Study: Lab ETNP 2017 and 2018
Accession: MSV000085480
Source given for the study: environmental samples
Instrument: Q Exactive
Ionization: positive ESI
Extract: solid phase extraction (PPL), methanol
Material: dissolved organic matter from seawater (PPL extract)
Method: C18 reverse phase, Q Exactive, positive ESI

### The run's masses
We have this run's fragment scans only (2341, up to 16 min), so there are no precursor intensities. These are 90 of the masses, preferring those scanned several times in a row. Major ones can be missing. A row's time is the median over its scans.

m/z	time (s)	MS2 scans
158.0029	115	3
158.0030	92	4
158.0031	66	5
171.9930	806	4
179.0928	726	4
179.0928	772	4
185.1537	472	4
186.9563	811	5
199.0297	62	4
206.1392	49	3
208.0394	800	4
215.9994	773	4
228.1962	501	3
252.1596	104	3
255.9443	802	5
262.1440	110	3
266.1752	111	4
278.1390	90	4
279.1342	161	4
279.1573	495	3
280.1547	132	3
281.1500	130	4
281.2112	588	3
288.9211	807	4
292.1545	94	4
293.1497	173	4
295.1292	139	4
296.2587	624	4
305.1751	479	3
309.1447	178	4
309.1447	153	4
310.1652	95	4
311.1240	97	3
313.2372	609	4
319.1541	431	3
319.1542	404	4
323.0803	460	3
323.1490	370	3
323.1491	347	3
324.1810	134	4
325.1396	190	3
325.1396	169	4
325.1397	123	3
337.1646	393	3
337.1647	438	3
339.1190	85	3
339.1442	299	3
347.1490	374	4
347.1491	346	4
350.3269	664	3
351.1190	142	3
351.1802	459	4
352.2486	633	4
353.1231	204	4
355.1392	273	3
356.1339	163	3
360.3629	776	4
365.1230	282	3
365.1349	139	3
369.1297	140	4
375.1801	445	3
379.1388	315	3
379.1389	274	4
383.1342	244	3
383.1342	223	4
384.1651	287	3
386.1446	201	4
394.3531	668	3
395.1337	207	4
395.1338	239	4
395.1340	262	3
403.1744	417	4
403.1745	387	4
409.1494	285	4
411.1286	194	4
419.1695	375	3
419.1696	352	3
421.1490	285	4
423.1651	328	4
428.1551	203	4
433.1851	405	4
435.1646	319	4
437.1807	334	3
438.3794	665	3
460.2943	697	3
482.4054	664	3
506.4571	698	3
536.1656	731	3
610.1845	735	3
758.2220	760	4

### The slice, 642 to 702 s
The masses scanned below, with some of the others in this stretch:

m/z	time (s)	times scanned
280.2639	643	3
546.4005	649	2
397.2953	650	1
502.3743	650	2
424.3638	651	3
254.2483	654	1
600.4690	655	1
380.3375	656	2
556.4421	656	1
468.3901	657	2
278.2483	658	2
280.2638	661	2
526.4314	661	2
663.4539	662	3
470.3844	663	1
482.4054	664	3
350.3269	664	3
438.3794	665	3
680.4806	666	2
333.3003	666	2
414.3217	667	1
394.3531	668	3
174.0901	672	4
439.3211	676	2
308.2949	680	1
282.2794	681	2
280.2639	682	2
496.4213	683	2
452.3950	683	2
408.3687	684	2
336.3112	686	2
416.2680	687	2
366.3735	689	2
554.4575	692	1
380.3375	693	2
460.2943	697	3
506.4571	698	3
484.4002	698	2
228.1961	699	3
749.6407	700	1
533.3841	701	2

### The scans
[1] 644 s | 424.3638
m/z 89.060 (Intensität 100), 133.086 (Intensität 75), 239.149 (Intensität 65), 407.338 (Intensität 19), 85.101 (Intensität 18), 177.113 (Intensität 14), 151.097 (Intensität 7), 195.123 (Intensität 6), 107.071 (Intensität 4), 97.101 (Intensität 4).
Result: [M+NH4]+ of C22H46O6; probably Laureth-5, CCCCCCCCCCCCOCCOCCOCCOCCOCCO or a near isomer.
Peak assignments:
407.338: C22H47O6+
239.149: C10H23O6+
195.123: C8H19O5+
151.097: C6H15O4+
107.071: C4H11O3+
85.101: C6H13+

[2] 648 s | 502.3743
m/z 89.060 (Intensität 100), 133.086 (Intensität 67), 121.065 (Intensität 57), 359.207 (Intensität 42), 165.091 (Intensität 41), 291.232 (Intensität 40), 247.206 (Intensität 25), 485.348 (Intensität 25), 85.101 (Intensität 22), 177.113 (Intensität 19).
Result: Likely formula C27H48O7 ([M+NH4]+, ion C27H52NO7+). Class: Benzene and substituted derivatives.
Possible structures for C27H48O7 [M+NH4]+ (probability):
CCCCCCC(C)(C)c1ccc(OCCOCCOCCOCCOCCOCCO)cc1 21%
CCCCCCCCCc1ccc(OCCOCCOCCOCCOCCOCCO)cc1 14%
other 65%
Peak assignments:
485.348: C27H49O7+
359.207: C18H31O7+
247.206: C17H27O+
165.091: C10H13O2+
121.065: C8H9O+
85.101: C6H13+

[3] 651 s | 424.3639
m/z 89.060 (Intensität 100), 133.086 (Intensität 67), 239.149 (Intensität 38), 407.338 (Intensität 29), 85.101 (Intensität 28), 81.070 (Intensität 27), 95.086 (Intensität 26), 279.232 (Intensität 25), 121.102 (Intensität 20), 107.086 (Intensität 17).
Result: [M+NH4]+ of C22H46O6; probably Laureth-5, CCCCCCCCCCCCOCCOCCOCCOCCOCCO or a near isomer. Class: Organooxygen compounds.
Peak assignments:
407.338: C22H47O6+
239.149: C10H23O6+
121.102: C9H13+
107.086: C8H11+
95.086: C7H11+
85.101: C6H13+
81.070: C6H9+

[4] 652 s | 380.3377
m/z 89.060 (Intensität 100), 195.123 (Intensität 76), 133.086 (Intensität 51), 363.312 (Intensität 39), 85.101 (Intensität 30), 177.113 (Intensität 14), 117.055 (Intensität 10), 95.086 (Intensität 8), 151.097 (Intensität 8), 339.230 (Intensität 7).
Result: [M+NH4]+ of C20H42O5; probably 3,6,9,12-Tetraoxatetracosan-1-ol, CCCCCCCCCCCCOCCOCCOCCOCCO or a near isomer. Class: Organooxygen compounds.
Peak assignments:
363.312: C20H43O5+
195.123: C8H19O5+
151.097: C6H15O4+
117.055: C5H9O3+
95.086: C7H11+
85.101: C6H13+

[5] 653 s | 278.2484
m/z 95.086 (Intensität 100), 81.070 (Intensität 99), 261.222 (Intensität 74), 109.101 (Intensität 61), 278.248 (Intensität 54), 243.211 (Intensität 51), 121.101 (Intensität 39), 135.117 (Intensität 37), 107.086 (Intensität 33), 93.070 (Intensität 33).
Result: Probably FA 18:3 amide, C18H31NO, as [M+H]+.
Peak assignments:
278.248: C18H32NO+ (precursor)
261.222: C18H29O+
243.211: C18H27+
135.117: C10H15+
121.101: C9H13+
109.101: C8H13+
107.086: C8H11+
95.086: C7H11+
93.070: C7H9+
81.070: C6H9+

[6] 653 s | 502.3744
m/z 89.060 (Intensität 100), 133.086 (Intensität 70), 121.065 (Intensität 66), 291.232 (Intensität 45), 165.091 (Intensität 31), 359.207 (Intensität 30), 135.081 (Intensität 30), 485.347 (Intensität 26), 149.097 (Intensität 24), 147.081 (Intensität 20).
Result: Likely formula C27H48O7 ([M+NH4]+, ion C27H52NO7+). Class: Benzene and substituted derivatives.
Possible structures for C27H48O7 [M+NH4]+ (probability):
CCCCCCC(C)(C)c1ccc(OCCOCCOCCOCCOCCOCCO)cc1 21%
CCCCCCCCCc1ccc(OCCOCCOCCOCCOCCOCCO)cc1 14%
other 65%
Peak assignments:
485.347: C27H49O7+
359.207: C18H31O7+
165.091: C10H13O2+
149.097: C10H13O+
147.081: C10H11O+
135.081: C9H11O+
121.065: C8H9O+

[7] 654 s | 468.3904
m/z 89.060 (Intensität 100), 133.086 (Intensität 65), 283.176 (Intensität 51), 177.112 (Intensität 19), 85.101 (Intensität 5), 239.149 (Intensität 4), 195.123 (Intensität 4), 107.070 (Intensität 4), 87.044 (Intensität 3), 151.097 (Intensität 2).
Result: Likely formula C24H50O7 ([M+NH4]+, ion C24H54NO7+). Class: Organooxygen compounds.
Possible structures for C24H50O7 [M+NH4]+ (probability):
Hexaethylene glycol monododecyl ether, CCCCCCCCCCCCOCCOCCOCCOCCOCCOCCO 38%
CCCCCCCCCCC(C)OCCOCCOCCOCCOCCOCCO (in silico) 5%
other 57%
Peak assignments:
283.176: C12H27O7+
239.149: C10H23O6+
85.101: C6H13+

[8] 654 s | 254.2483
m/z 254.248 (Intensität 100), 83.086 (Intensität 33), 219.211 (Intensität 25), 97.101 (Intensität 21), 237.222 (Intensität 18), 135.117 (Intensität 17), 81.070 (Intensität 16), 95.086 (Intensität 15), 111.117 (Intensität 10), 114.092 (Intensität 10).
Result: Likely formula C16H31NO ([M+H]+, ion C16H32NO+). Class: Fatty Acyls.
Peak assignments:
254.248: C16H32NO+ (precursor)
237.222: C16H29O+
219.211: C16H27+
135.117: C10H15+
114.092: C6H12NO+
111.117: C8H15+
97.101: C7H13+
95.086: C7H11+
83.086: C6H11+
81.070: C6H9+

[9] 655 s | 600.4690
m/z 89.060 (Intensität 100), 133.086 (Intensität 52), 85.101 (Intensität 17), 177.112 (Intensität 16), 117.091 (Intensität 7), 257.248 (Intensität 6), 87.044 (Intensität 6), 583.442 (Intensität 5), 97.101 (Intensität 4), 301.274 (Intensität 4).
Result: Tentatively CCCCCCCCCCOCC(C)OCC(C)OCCOCCOCCOCCOCCOCCOCCO or a related isomer (C30H62O10, [M+NH4]+). Class: Organooxygen compounds.
Peak assignments:
583.442: C30H63O10+
257.248: C16H33O2+
177.112: C8H17O4+
133.086: C6H13O3+
117.091: C6H13O2+
97.101: C7H13+
89.060: C4H9O2+
87.044: C4H7O2+
85.101: C6H13+

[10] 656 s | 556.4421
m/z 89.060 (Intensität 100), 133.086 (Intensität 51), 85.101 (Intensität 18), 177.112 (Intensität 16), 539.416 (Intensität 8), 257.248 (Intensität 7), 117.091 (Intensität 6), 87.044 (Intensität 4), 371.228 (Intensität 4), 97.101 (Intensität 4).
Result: Tentatively Octaethylene glycol monododecyl ether, CCCCCCCCCCCCOCCOCCOCCOCCOCCOCCOCCOCCO or a related isomer (C28H58O9, [M+NH4]+). Class: Organooxygen compounds.
Peak assignments:
539.416: C28H59O9+
371.228: C16H35O9+
257.248: C16H33O2+
177.112: C8H17O4+
133.086: C6H13O3+
117.091: C6H13O2+
97.101: C7H13+
89.060: C4H9O2+
87.044: C4H7O2+
85.101: C6H13+

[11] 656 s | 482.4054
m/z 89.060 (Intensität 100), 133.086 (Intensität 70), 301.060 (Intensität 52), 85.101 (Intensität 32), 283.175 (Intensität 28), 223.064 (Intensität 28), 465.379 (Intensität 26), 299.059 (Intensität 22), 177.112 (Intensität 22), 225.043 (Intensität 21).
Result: Likely formula C25H52O7 ([M+NH4]+, ion C25H56NO7+). Class: Organooxygen compounds. This scan alone may not settle the call.
Possible structures for C25H52O7 [M+NH4]+ (probability):
CCCCCCCCCCCCCOCCOCCOCCOCCOCCOCCO 22%
CCCCCCCCCCCC(C)OCCOCCOCCOCCOCCOCCO (in silico) 6%
other 72%
Peak assignments:
465.379: C25H53O7+
283.175: C12H27O7+
85.101: C6H13+

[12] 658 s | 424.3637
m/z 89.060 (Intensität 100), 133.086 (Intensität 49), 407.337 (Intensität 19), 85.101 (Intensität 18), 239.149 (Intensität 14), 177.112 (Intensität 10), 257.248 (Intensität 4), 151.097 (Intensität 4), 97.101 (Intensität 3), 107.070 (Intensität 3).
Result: [M+NH4]+ of C22H46O6; probably Laureth-5, CCCCCCCCCCCCOCCOCCOCCOCCOCCO or a near isomer. Class: Organooxygen compounds.
Peak assignments:
407.337: C22H47O6+
239.149: C10H23O6+
85.101: C6H13+

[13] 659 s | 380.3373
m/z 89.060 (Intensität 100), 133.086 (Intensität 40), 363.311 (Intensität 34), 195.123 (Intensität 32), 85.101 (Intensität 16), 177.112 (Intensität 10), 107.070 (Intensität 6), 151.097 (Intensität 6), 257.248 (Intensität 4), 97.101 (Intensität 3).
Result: [M+NH4]+ of C20H42O5; probably 3,6,9,12-Tetraoxatetracosan-1-ol, CCCCCCCCCCCCOCCOCCOCCOCCO or a near isomer.
Peak assignments:
363.311: C20H43O5+
195.123: C8H19O5+
151.097: C6H15O4+
107.070: C4H11O3+
85.101: C6H13+

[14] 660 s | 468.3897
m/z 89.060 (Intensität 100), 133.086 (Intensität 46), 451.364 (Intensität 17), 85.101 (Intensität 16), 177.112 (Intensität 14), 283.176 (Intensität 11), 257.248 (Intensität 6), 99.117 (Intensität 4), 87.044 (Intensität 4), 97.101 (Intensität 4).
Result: Likely formula C24H50O7 ([M+NH4]+, ion C24H54NO7+). Class: Organooxygen compounds.
Possible structures for C24H50O7 [M+NH4]+ (probability):
Hexaethylene glycol monododecyl ether, CCCCCCCCCCCCOCCOCCOCCOCCOCCOCCO 38%
CCCCCCCCCCC(C)OCCOCCOCCOCCOCCOCCO (in silico) 5%
other 57%
Peak assignments:
451.364: C24H51O7+
283.176: C12H27O7+
257.248: C16H33O2+
99.117: C7H15+
87.044: C4H7O2+
85.101: C6H13+

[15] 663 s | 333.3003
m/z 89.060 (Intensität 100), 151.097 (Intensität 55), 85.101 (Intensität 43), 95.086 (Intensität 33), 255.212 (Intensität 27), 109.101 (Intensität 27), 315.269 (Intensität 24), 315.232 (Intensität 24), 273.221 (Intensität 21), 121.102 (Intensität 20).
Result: Tentatively 2-[2-(2-tridecoxyethoxy)ethoxy]ethanol, CCCCCCCCCCCCCOCCOCCOCCO or a related isomer (C19H40O4, [M+H]+). Class: Organooxygen compounds.
Possible structures for C19H40O4 [M+H]+ (probability):
2-[2-(2-tridecoxyethoxy)ethoxy]ethanol, CCCCCCCCCCCCCOCCOCCOCCO 41%
other 59%
Peak assignments:
151.097: C6H15O4+
121.102: C9H13+
109.101: C8H13+
95.086: C7H11+
85.101: C6H13+

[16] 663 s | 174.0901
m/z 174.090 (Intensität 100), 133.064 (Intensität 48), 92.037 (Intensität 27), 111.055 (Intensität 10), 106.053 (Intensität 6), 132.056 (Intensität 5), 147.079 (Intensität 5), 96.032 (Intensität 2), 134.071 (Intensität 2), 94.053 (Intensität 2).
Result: Precursor loses HCN to 147.079. Fragments with one fitting formula: 132.056 C7H6N3+. No formula scored well. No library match.

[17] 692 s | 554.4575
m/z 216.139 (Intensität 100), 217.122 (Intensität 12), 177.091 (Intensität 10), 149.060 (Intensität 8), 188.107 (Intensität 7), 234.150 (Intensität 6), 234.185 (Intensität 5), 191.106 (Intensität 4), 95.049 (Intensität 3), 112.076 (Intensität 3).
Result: Tentative composition C36H60NO3+.
Peak assignments:
234.185: C15H24NO+
234.150: C14H20NO2+
217.122: C14H17O2+
216.139: C14H18NO+
191.106: C12H15O2+
188.107: C12H14NO+
177.091: C11H13O2+
149.060: C9H9O2+

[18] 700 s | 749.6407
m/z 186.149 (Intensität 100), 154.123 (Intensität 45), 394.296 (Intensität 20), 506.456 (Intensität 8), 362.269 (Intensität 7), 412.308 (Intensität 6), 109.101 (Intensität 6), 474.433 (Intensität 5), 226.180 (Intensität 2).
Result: Tentative formulas, best first: C45H85N2O6+, score 0.69. Under C45H85N2O6+: assigned product ions: 506.456 C32H60NO3+, 474.433 C31H56NO2+, 394.296 C23H40NO4+, 362.269 C22H36NO3+, 186.149 C10H20NO2+, 154.123 C9H16NO+, 109.101 C8H13+. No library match.

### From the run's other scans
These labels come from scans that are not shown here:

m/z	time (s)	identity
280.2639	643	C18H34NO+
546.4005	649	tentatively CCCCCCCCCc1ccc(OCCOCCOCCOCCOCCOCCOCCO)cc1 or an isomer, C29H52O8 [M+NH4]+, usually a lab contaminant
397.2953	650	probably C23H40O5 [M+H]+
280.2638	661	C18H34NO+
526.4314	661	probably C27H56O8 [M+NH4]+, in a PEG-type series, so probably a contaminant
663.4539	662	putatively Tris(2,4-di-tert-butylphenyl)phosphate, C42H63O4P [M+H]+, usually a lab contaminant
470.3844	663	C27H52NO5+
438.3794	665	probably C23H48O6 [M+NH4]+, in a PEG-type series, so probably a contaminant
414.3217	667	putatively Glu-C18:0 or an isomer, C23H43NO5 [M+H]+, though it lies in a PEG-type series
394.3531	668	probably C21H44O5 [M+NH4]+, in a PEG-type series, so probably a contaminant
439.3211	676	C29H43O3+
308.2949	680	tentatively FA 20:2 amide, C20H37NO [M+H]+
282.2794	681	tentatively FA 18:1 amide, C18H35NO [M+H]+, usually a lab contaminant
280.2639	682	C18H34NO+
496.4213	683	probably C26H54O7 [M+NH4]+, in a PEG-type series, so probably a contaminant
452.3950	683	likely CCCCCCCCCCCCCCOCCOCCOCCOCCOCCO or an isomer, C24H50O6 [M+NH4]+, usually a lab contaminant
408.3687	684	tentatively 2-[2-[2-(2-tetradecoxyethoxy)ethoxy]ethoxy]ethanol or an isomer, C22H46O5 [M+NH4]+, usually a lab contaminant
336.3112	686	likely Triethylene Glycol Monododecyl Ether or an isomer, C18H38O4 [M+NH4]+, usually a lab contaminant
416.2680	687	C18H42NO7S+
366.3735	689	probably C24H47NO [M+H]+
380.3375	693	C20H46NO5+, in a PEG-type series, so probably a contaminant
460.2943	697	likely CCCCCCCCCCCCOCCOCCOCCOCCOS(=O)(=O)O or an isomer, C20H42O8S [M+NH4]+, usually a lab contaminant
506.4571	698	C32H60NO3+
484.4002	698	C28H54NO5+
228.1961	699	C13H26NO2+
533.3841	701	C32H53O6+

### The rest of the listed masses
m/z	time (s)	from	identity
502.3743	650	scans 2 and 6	probably C27H48O7 [M+NH4]+, in a PEG-type series, so probably a contaminant
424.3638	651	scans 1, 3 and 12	likely Laureth-5 or an isomer, C22H46O6 [M+NH4]+, usually a lab contaminant
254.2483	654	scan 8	probably C16H31NO [M+H]+
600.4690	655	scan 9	tentatively CCCCCCCCCCOCC(C)OCC(C)OCCOCCOCCOCCOCCOCCOCCO or an isomer, C30H62O10 [M+NH4]+, usually a lab contaminant
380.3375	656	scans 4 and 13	likely 3,6,9,12-Tetraoxatetracosan-1-ol or an isomer, C20H42O5 [M+NH4]+, usually a lab contaminant
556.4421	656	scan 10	tentatively Octaethylene glycol monododecyl ether or an isomer, C28H58O9 [M+NH4]+, usually a lab contaminant
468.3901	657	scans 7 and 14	probably C24H50O7 [M+NH4]+, in a PEG-type series, so probably a contaminant
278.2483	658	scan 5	likely FA 18:3 amide, C18H31NO [M+H]+
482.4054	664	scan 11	probably C25H52O7 [M+NH4]+, in a PEG-type series, so probably a contaminant
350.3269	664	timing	probably [M+NH4]+ of the molecule that gives 333.3003 (tentatively 2-[2-(2-tridecoxyethoxy)ethoxy]ethanol or an isomer), usually a lab contaminant
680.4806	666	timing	probably [M+NH4]+ of the molecule that gives 663.4539 (putatively Tris(2,4-di-tert-butylphenyl)phosphate), usually a lab contaminant
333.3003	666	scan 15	tentatively 2-[2-(2-tridecoxyethoxy)ethoxy]ethanol or an isomer, C19H40O4 [M+H]+, usually a lab contaminant
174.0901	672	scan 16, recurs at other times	unknown (perhaps background, or a peak's tail)
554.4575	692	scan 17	tentatively C36H60NO3+
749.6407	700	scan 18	unknown

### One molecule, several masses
- At 662 s, 2 masses probably come from one molecule, putatively Tris(2,4-di-tert-butylphenyl)phosphate (C42H63O4P), usually a lab contaminant: 663.4539 [M+H]+ and 680.4806 [M+NH4]+.
- At 666 s, 2 masses probably come from one molecule, tentatively 2-[2-(2-tridecoxyethoxy)ethoxy]ethanol or an isomer (C19H40O4), usually a lab contaminant: 333.3003 [M+H]+ and 350.3269 [M+NH4]+.